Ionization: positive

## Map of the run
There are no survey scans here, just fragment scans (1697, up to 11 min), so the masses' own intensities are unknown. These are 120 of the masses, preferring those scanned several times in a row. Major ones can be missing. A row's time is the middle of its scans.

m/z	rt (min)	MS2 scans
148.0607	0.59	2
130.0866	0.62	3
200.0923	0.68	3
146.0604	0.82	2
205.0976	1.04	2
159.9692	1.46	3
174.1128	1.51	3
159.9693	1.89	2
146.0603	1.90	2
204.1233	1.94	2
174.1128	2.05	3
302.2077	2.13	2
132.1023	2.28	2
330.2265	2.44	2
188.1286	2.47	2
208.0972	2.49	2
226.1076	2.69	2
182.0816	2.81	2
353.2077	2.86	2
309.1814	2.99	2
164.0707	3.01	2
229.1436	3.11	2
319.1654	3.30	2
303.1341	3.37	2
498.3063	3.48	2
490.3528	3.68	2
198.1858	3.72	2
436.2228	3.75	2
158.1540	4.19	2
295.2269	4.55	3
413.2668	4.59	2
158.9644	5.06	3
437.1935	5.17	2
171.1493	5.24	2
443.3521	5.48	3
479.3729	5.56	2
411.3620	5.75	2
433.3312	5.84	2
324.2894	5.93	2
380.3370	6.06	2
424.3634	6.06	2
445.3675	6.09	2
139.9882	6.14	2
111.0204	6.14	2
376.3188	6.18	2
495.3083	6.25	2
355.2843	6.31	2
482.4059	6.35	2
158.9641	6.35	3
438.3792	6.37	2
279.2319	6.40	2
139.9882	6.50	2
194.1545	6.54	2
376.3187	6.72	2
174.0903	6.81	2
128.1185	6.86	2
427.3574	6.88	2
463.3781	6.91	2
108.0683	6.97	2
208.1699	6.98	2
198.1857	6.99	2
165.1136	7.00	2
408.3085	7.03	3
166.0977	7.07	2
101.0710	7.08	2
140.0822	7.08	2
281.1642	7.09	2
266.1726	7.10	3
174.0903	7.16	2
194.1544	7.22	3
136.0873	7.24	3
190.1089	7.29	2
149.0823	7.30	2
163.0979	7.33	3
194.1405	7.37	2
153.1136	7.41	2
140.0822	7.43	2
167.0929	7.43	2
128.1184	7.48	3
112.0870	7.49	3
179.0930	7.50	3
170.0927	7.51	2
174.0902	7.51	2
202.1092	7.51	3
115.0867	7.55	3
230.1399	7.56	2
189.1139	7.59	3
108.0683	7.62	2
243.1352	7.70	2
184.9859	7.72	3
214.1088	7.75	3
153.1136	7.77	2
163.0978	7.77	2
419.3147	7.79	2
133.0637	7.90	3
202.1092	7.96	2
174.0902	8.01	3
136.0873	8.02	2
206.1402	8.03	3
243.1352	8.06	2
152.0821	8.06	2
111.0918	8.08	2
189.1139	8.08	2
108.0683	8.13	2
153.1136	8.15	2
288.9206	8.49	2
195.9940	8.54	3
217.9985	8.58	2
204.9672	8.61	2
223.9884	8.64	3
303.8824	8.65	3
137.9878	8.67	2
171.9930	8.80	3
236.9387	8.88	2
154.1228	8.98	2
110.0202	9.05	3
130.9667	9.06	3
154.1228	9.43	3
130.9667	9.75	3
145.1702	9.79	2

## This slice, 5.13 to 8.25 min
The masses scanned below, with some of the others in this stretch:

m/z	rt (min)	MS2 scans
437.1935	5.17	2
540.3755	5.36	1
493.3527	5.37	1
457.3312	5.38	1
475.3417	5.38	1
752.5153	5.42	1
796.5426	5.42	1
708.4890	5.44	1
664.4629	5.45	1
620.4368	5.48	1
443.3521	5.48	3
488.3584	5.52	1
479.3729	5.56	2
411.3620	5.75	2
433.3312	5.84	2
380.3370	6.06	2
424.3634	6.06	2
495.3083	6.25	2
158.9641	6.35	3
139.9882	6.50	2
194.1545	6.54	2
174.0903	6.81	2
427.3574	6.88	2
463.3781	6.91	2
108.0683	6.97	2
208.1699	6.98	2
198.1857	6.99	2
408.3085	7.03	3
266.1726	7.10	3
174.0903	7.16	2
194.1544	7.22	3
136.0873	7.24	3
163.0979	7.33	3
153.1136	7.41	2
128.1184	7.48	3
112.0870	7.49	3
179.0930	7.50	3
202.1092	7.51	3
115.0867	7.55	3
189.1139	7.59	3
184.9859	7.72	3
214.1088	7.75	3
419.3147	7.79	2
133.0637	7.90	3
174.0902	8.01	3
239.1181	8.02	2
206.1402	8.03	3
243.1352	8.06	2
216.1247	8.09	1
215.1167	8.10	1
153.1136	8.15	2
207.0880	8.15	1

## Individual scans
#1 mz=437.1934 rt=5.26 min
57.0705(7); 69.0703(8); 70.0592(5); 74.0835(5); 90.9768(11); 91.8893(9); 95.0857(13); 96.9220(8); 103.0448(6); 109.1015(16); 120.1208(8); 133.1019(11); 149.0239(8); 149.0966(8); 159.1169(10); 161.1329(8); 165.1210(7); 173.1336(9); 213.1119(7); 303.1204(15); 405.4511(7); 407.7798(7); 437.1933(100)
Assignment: Best ion formula, uncertain: C24H30NaO6+. Estimated probability 0.74.
Peak assignments: 437.1933 precursor; 303.1204 C15H20NaO5+; 213.1119 C11H17O4+; 173.1336 C13H17+; 161.1329 C12H17+; 159.1169 C12H15+; 149.0966 C10H13O+; 149.0239 C8H5O3+; 133.1019 C10H13+; 109.1015 C8H13+; 95.0857 C7H11+; 69.0703 C5H9+; 57.0705 C4H9+

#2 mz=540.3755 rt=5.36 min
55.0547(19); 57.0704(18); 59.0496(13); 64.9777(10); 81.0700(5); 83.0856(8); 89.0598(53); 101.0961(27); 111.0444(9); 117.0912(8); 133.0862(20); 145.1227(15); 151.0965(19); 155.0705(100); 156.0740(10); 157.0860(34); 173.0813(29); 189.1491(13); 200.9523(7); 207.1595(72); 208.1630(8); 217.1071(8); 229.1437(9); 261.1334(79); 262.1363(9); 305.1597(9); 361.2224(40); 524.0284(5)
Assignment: Ion C26H54NO10+, likely [M+NH4]+ of C26H50O10; structure open. Estimated probability 0.99.
Peak assignments: 261.1334 C12H21O6+; 229.1437 C12H21O4+; 217.1071 C10H17O5+; 207.1595 C10H23O4+; 189.1491 C10H21O3+; 173.0813 C8H13O4+; 157.0860 C8H13O3+; 155.0705 C8H11O3+; 151.0965 C6H15O4+; 145.1227 C8H17O2+; 133.0862 C6H13O3+; 117.0912 C6H13O2+; 111.0444 C6H7O2+; 101.0961 C6H13O+; 89.0598 C4H9O2+; 83.0856 C6H11+; 81.0700 C6H9+; 59.0496 C3H7O+; 57.0704 C4H9+; 55.0547 C4H7+
Ranked candidates for C26H50O10 [M+NH4]+: bis[2-[2-(2-butoxyethoxy)ethoxy]ethyl] hexanedioate, CCCCOCCOCCOCCOC(=O)CCCCC(=O)OCCOCCOCCOCCCC: 0.47; something else: 0.53

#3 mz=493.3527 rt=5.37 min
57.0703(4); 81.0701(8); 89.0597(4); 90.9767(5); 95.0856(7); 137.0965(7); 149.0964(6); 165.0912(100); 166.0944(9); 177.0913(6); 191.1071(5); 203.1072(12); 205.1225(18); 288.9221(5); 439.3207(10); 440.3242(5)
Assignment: Ion C29H49O6+, likely [M+H]+ of C29H48O6; structure open. Estimated probability 0.92. Likely class: Prenol lipids.
Peak assignments: 439.3207 C29H43O3+ (loss of 3 H2O); 205.1225 C13H17O2+; 203.1072 C13H15O2+; 191.1071 C12H15O2+; 177.0913 C11H13O2+; 165.0912 C10H13O2+; 149.0964 C10H13O+; 137.0965 C9H13O+; 95.0856 C7H11+; 81.0701 C6H9+; 57.0703 C4H9+

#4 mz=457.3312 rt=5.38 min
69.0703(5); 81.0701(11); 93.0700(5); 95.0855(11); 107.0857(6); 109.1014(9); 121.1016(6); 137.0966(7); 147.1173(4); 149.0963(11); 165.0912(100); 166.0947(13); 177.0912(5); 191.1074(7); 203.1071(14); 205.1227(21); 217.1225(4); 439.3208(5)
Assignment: Elutes with scan 3, and the two masses fit one molecule, C29H48O6, as [M+H]+ there and [M+H-2H2O]+ here. That would make the ion C29H45O4+.
Peak assignments: 439.3208 C29H43O3+ (loss of H2O); 217.1225 C14H17O2+; 205.1227 C13H17O2+; 203.1071 C13H15O2+; 191.1074 C12H15O2+; 177.0912 C11H13O2+; 165.0912 C10H13O2+; 149.0963 C10H13O+; 147.1173 C11H15+; 137.0966 C9H13O+; 121.1016 C9H13+; 109.1014 C8H13+; 107.0857 C8H11+; 95.0855 C7H11+; 93.0700 C7H9+; 81.0701 C6H9+; 69.0703 C5H9+

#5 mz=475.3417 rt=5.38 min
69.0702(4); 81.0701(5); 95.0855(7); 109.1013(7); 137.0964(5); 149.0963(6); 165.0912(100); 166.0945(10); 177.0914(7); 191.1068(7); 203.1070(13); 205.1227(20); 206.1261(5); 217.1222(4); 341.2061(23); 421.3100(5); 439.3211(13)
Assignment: The ion is C29H47O5+. Estimated probability 0.97. Likely class: Prenol lipids.
Peak assignments: 439.3211 C29H43O3+ (loss of 2 H2O); 421.3100 C29H41O2+ (loss of 3 H2O); 217.1222 C14H17O2+; 205.1227 C13H17O2+; 203.1070 C13H15O2+; 191.1068 C12H15O2+; 177.0914 C11H13O2+; 165.0912 C10H13O2+; 149.0963 C10H13O+; 137.0964 C9H13O+; 109.1013 C8H13+; 95.0855 C7H11+; 81.0701 C6H9+; 69.0702 C5H9+

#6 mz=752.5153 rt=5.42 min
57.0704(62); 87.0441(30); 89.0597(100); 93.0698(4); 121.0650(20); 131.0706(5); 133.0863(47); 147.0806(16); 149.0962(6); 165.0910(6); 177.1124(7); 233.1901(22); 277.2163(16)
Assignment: [M+NH4]+ of C38H70O13, probably CC(C)(C)CC(C)(C)c1ccc(OCCOCCOCCOCCOCCOCCOCCOCCOCCOCCOCCOCCO)cc1. Estimated probability 0.75. Likely class: Benzene and substituted derivatives.
Peak assignments: 277.2163 C18H29O2+; 233.1901 C16H25O+; 177.1124 C8H17O4+; 165.0910 C10H13O2+; 149.0962 C10H13O+; 147.0806 C10H11O+; 133.0863 C6H13O3+; 131.0706 C6H11O3+; 121.0650 C8H9O+; 93.0698 C7H9+; 89.0597 C4H9O2+; 87.0441 C4H7O2+; 57.0704 C4H9+
Ranked candidates for C38H70O13 [M+NH4]+: CC(C)(C)CC(C)(C)c1ccc(OCCOCCOCCOCCOCCOCCOCCOCCOCCOCCOCCOCCO)cc1: 0.75; CCCCCCCCc1ccc(OCCOCCOCCOCCOCCOCCOCCOCCOCCOCCOCCOCCO)cc1: 0.04; something else: 0.21

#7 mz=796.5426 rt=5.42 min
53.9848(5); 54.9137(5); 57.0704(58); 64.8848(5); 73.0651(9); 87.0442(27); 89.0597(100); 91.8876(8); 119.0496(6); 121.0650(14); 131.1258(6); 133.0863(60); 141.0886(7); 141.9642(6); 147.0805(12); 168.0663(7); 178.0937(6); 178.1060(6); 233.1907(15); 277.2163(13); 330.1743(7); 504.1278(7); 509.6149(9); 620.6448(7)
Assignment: Ion C40H78NO14+, likely [M+NH4]+ of C40H74O14; structure open. Estimated probability 0.86.
Peak assignments: 277.2163 C18H29O2+; 233.1907 C16H25O+; 168.0663 C8H10NO3+; 147.0805 C10H11O+; 133.0863 C6H13O3+; 121.0650 C8H9O+; 119.0496 C8H7O+; 89.0597 C4H9O2+; 87.0442 C4H7O2+; 73.0651 C4H9O+; 57.0704 C4H9+
Ranked candidates for C40H74O14 [M+NH4]+: Triton X-100.13, CC(C)(C)CC(C)(C)c1ccc(OCCOCCOCCOCCOCCOCCOCCOCCOCCOCCOCCOCCOCCO)cc1: 0.49; CCCCCCCCc1ccc(OCCOCCOCCOCCOCCOCCOCCOCCOCCOCCOCCOCCOCCO)cc1: 0.20; something else: 0.31

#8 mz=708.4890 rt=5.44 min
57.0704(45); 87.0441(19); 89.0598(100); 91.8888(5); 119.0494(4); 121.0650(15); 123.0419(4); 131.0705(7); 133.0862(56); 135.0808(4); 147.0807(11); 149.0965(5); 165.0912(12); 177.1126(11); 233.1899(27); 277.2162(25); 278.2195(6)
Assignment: [M+NH4]+ of C36H66O12, probably Octoxynol-11, CC(C)(C)CC(C)(C)c1ccc(OCCOCCOCCOCCOCCOCCOCCOCCOCCOCCOCCO)cc1. Estimated probability 0.74. Likely class: Benzene and substituted derivatives.
Peak assignments: 277.2162 C18H29O2+; 233.1899 C16H25O+; 177.1126 C8H17O4+; 165.0912 C10H13O2+; 149.0965 C10H13O+; 147.0807 C10H11O+; 135.0808 C9H11O+; 133.0862 C6H13O3+; 131.0705 C6H11O3+; 121.0650 C8H9O+; 119.0494 C8H7O+; 89.0598 C4H9O2+; 87.0441 C4H7O2+; 57.0704 C4H9+
Ranked candidates for C36H66O12 [M+NH4]+: Octoxynol-11, CC(C)(C)CC(C)(C)c1ccc(OCCOCCOCCOCCOCCOCCOCCOCCOCCOCCOCCO)cc1: 0.74; CCCCCCCCc1ccc(OCCOCCOCCOCCOCCOCCOCCOCCOCCOCCOCCO)cc1: 0.03; something else: 0.23

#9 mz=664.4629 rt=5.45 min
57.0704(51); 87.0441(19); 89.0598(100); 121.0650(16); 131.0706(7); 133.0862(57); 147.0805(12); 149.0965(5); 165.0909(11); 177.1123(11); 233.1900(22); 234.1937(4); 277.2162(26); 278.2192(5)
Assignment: Ion C34H66NO11+, likely [M+NH4]+ of C34H62O11; structure open. Estimated probability 0.98.
Peak assignments: 277.2162 C18H29O2+; 233.1900 C16H25O+; 177.1123 C8H17O4+; 165.0909 C10H13O2+; 149.0965 C10H13O+; 147.0805 C10H11O+; 133.0862 C6H13O3+; 131.0706 C6H11O3+; 121.0650 C8H9O+; 89.0598 C4H9O2+; 87.0441 C4H7O2+; 57.0704 C4H9+
Ranked candidates for C34H62O11 [M+NH4]+: Oxtoxynol-10, CC(C)(C)CC(C)(C)c1ccc(OCCOCCOCCOCCOCCOCCOCCOCCOCCOCCO)cc1: 0.48; CCCCCCCCc1ccc(OCCOCCOCCOCCOCCOCCOCCOCCOCCOCCO)cc1: 0.10; something else: 0.42

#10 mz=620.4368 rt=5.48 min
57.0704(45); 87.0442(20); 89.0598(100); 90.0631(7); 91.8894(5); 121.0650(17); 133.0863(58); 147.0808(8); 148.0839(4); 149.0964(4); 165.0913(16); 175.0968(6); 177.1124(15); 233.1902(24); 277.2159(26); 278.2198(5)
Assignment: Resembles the [M+NH4]+ spectrum of Nonoxynol-9 (CCCCCCCCCc1ccc(OCCOCCOCCOCCOCCOCCOCCOCCOCCO)cc1, m/z 634.4525); the precursor differs by -CH2. Likely C32H58O10, observed as [M+NH4]+. The link is tentative.
Peak assignments: 277.2159 C18H29O2+; 233.1902 C16H25O+; 177.1124 C8H17O4+; 175.0968 C8H15O4+; 165.0913 C10H13O2+; 149.0964 C10H13O+; 147.0808 C10H11O+; 133.0863 C6H13O3+; 121.0650 C8H9O+; 89.0598 C4H9O2+; 87.0442 C4H7O2+; 57.0704 C4H9+

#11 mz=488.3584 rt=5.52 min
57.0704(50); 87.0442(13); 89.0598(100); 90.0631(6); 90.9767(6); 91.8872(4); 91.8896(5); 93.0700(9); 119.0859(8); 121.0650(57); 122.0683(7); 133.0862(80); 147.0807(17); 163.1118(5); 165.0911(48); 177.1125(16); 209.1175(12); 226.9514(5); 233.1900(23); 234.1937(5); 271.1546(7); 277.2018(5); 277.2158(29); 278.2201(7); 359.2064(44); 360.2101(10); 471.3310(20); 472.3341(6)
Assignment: The ion is C26H50NO7+. Estimated probability 1.00. Likely class: Benzene and substituted derivatives.
Peak assignments: 471.3310 C26H47O7+ (loss of NH3); 359.2064 C18H31O7+; 277.2018 C14H29O5+; 271.1546 C14H23O5+; 233.1900 C16H25O+; 209.1175 C12H17O3+; 165.0911 C10H13O2+; 163.1118 C11H15O+; 147.0807 C10H11O+; 121.0650 C8H9O+; 119.0859 C9H11+; 93.0700 C7H9+; 87.0442 C4H7O2+; 57.0704 C4H9+

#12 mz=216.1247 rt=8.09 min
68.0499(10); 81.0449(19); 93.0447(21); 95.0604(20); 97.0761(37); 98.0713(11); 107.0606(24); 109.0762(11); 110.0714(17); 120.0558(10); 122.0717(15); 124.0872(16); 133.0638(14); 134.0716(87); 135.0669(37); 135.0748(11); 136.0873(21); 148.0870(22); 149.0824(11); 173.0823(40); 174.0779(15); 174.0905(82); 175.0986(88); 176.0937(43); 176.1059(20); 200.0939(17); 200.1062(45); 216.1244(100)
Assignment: The ion is C11H14N5+. A better scan would help confirm this. Estimated probability 0.93.
Peak assignments: 216.1244 precursor; 200.1062 C11H12N4+•; 200.0939 C10H10N5+ (loss of CH4); 176.1059 C9H12N4+•; 176.0937 C8H10N5+ (loss of C3H4); 175.0986 C9H11N4+ (loss of C2H3N); 174.0905 C9H10N4+•; 174.0779 C8H8N5+ (loss of C3H6); 173.0823 C9H9N4+ (loss of C2H5N); 149.0824 C7H9N4+ (loss of C4H5N); 148.0870 C8H10N3+ (loss of C3H4N2); 136.0873 C7H10N3+ (loss of C4H4N2); 135.0669 C6H7N4+ (loss of C5H7N); 134.0716 C7H8N3+ (loss of C4H6N2); 133.0638 C7H7N3+•; 124.0872 C6H10N3+ (loss of C5H4N2); 122.0717 C6H8N3+ (loss of C5H6N2); 120.0558 C6H6N3+ (loss of C5H8N2); 110.0714 C5H8N3+; 109.0762 C6H9N2+; 107.0606 C6H7N2+; 98.0713 C4H8N3+; 97.0761 C5H9N2+; 95.0604 C5H7N2+; 93.0447 C5H5N2+; 81.0449 C4H5N2+; 68.0499 C4H6N+

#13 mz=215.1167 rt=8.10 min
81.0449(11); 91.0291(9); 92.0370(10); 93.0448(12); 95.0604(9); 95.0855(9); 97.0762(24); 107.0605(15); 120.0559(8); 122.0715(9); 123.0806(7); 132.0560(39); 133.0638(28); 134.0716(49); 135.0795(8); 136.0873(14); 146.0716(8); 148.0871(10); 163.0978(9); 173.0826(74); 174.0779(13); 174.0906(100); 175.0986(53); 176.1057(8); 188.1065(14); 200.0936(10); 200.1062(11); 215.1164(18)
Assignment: Neutral losses: HCN to 188.1065. Small ions: 174.0779 C8H8N5+, 173.0826 C9H9N4+, 148.0871 C8H10N3+, 146.0716 C8H8N3+, 123.0806 C8H11O+, 107.0605 C6H7N2+, 97.0762 C5H9N2+, 95.0855 C7H11+, 95.0604 C5H7N2+, 93.0448 C5H5N2+, 91.0291 C5H3N2+, 81.0449 C4H5N2+.

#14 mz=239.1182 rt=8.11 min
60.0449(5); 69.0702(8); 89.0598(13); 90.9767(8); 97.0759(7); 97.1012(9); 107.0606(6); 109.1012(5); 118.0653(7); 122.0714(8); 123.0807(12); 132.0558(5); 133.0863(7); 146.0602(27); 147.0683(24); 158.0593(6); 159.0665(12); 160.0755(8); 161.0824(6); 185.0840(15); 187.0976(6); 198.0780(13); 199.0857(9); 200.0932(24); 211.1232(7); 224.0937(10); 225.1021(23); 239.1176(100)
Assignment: Best ion formula, uncertain: C15H15N2O+. A better scan would help confirm this.

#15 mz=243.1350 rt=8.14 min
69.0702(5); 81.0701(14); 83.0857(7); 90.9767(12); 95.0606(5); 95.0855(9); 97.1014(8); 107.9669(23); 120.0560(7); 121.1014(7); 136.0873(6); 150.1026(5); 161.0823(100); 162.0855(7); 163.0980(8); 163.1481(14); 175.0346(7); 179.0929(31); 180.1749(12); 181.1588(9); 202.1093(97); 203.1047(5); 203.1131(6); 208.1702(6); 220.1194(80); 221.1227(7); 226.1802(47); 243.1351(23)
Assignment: The ion is C12H15N6+. This ion alone may not settle the call.

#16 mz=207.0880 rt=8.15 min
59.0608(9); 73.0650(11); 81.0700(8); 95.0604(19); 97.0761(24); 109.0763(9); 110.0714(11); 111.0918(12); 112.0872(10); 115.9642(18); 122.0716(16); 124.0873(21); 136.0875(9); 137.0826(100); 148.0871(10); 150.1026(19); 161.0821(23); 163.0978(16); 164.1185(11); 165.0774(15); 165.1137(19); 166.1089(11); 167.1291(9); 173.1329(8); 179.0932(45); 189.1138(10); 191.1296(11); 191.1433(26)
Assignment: Best ion formula, uncertain: C9H11N4O2+. A better scan would help confirm this. Estimated probability 0.75.
Peak assignments: 179.0932 C8H11N4O+ (loss of CO); 165.0774 C7H9N4O+ (loss of C2H2O); 163.0978 C8H11N4+ (loss of CO2); 161.0821 C8H9N4+ (loss of CH2O2); 148.0871 C8H10N3+ (loss of CHNO2); 137.0826 C6H9N4+ (loss of C3H2O2); 136.0875 C7H10N3+ (loss of C2HNO2); 124.0873 C6H10N3+ (loss of C3HNO2); 122.0716 C6H8N3+ (loss of C3H3NO2); 111.0918 C6H11N2+ (loss of C3N2O2); 110.0714 C5H8N3+ (loss of C4H3NO2); 109.0763 C6H9N2+ (loss of C3H2N2O2); 97.0761 C5H9N2+; 95.0604 C5H7N2+; 81.0700 C6H9+; 59.0608 C2H7N2+

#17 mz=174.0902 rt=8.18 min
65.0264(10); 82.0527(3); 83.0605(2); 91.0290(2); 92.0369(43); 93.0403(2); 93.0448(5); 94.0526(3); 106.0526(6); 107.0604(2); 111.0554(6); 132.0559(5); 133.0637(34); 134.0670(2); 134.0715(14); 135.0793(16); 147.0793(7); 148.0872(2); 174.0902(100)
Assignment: Neutral losses: HCN to 147.0793. Small ions: 134.0715 C7H8N3+, 132.0559 C7H6N3+.

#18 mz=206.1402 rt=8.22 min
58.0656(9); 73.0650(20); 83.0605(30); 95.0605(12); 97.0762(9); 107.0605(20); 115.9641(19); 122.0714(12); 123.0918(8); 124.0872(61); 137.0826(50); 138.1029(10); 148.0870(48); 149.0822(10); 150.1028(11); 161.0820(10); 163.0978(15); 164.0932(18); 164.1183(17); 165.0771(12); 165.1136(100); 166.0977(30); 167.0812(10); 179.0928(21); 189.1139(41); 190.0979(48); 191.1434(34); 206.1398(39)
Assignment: Best ion formula, uncertain: C10H16N5+. Estimated probability 0.88.
Peak assignments: 206.1398 precursor; 189.1139 C10H13N4+ (loss of NH3); 165.1136 C8H13N4+ (loss of C2H3N); 164.1183 C9H14N3+ (loss of CH2N2); 164.0932 C7H10N5+ (loss of C3H6); 163.0978 C8H11N4+ (loss of C2H5N); 161.0820 C8H9N4+ (loss of C2H7N); 150.1028 C8H12N3+ (loss of C2H4N2); 149.0822 C7H9N4+ (loss of C3H7N); 148.0870 C8H10N3+ (loss of C2H6N2); 138.1029 C7H12N3+ (loss of C3H4N2); 137.0826 C6H9N4+ (loss of C4H7N); 124.0872 C6H10N3+ (loss of C4H6N2); 123.0918 C7H11N2+ (loss of C3H5N3); 122.0714 C6H8N3+ (loss of C4H8N2); 107.0605 C6H7N2+ (loss of C4H9N3); 97.0762 C5H9N2+; 95.0605 C5H7N2+; 83.0605 C4H7N2+; 58.0656 C3H8N+

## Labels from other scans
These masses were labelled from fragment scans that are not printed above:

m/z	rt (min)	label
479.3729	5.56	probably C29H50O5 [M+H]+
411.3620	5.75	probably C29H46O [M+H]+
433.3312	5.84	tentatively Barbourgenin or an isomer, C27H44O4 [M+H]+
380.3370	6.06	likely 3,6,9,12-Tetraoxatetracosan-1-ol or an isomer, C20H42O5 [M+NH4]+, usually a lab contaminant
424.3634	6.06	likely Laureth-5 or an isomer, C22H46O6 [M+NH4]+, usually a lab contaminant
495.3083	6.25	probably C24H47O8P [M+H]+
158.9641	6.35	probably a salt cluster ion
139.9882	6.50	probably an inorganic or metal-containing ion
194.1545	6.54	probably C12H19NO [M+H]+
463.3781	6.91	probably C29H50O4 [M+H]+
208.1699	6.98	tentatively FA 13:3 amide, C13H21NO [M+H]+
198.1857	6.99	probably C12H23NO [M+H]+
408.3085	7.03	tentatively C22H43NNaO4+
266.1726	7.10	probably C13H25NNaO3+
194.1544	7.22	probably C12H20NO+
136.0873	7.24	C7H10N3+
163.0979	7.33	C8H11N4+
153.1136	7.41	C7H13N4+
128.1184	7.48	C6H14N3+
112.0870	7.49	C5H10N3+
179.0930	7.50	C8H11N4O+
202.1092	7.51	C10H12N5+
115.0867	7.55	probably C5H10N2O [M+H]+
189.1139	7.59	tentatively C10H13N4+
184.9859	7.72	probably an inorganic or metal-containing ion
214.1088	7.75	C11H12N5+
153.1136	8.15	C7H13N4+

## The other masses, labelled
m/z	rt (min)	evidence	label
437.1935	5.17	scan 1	tentatively C24H30NaO6+
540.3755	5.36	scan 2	probably C26H50O10 [M+NH4]+
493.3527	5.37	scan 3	probably C29H48O6 [M+H]+
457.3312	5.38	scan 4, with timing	probably [M+H-2H2O]+ of the molecule that gives 493.3527 (C29H48O6)
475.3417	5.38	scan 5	C29H47O5+
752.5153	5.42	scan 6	likely CC(C)(C)CC(C)(C)c1ccc(OCCOCCOCCOCCOCCOCCOCCOCCOCCOCCOCCOCCO)cc1, C38H70O13 [M+NH4]+, usually a lab contaminant
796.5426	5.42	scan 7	probably C40H74O14 [M+NH4]+, in a PEG-type series, so probably a contaminant
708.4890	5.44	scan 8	likely Octoxynol-11, C36H66O12 [M+NH4]+, usually a lab contaminant
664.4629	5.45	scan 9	probably C34H62O11 [M+NH4]+, in a PEG-type series, so probably a contaminant
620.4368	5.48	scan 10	probably C32H58O10 [M+NH4]+, in a PEG-type series, so probably a contaminant
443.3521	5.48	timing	probably [M+H-2H2O]+ of the molecule that gives 479.3729 (C29H50O5)
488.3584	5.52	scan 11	C26H50NO7+, in a PEG-type series, so probably a contaminant
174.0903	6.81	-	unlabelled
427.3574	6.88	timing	probably [M+H-2H2O]+ of the molecule that gives 463.3781 (C29H50O4)
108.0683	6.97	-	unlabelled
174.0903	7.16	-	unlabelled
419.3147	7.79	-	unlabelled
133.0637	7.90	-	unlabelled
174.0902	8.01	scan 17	unlabelled
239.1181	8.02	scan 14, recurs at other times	tentatively C15H15N2O+ (perhaps background, or a peak's tail)
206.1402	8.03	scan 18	tentatively C10H16N5+
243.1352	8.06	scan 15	probably C12H15N6+
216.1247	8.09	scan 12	probably C11H14N5+
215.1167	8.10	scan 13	unlabelled
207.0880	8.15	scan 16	tentatively C9H11N4O2+

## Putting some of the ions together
- At 5.37 min, 2 masses probably come from one molecule, C29H48O6: 493.3527 [M+H]+ and 457.3312 [M+H-2H2O]+.
- At 5.56 min, 2 masses probably come from one molecule, C29H50O5: 479.3729 [M+H]+ and 443.3521 [M+H-2H2O]+.
- At 6.91 min, 2 masses probably come from one molecule, C29H50O4: 463.3781 [M+H]+ and 427.3574 [M+H-2H2O]+.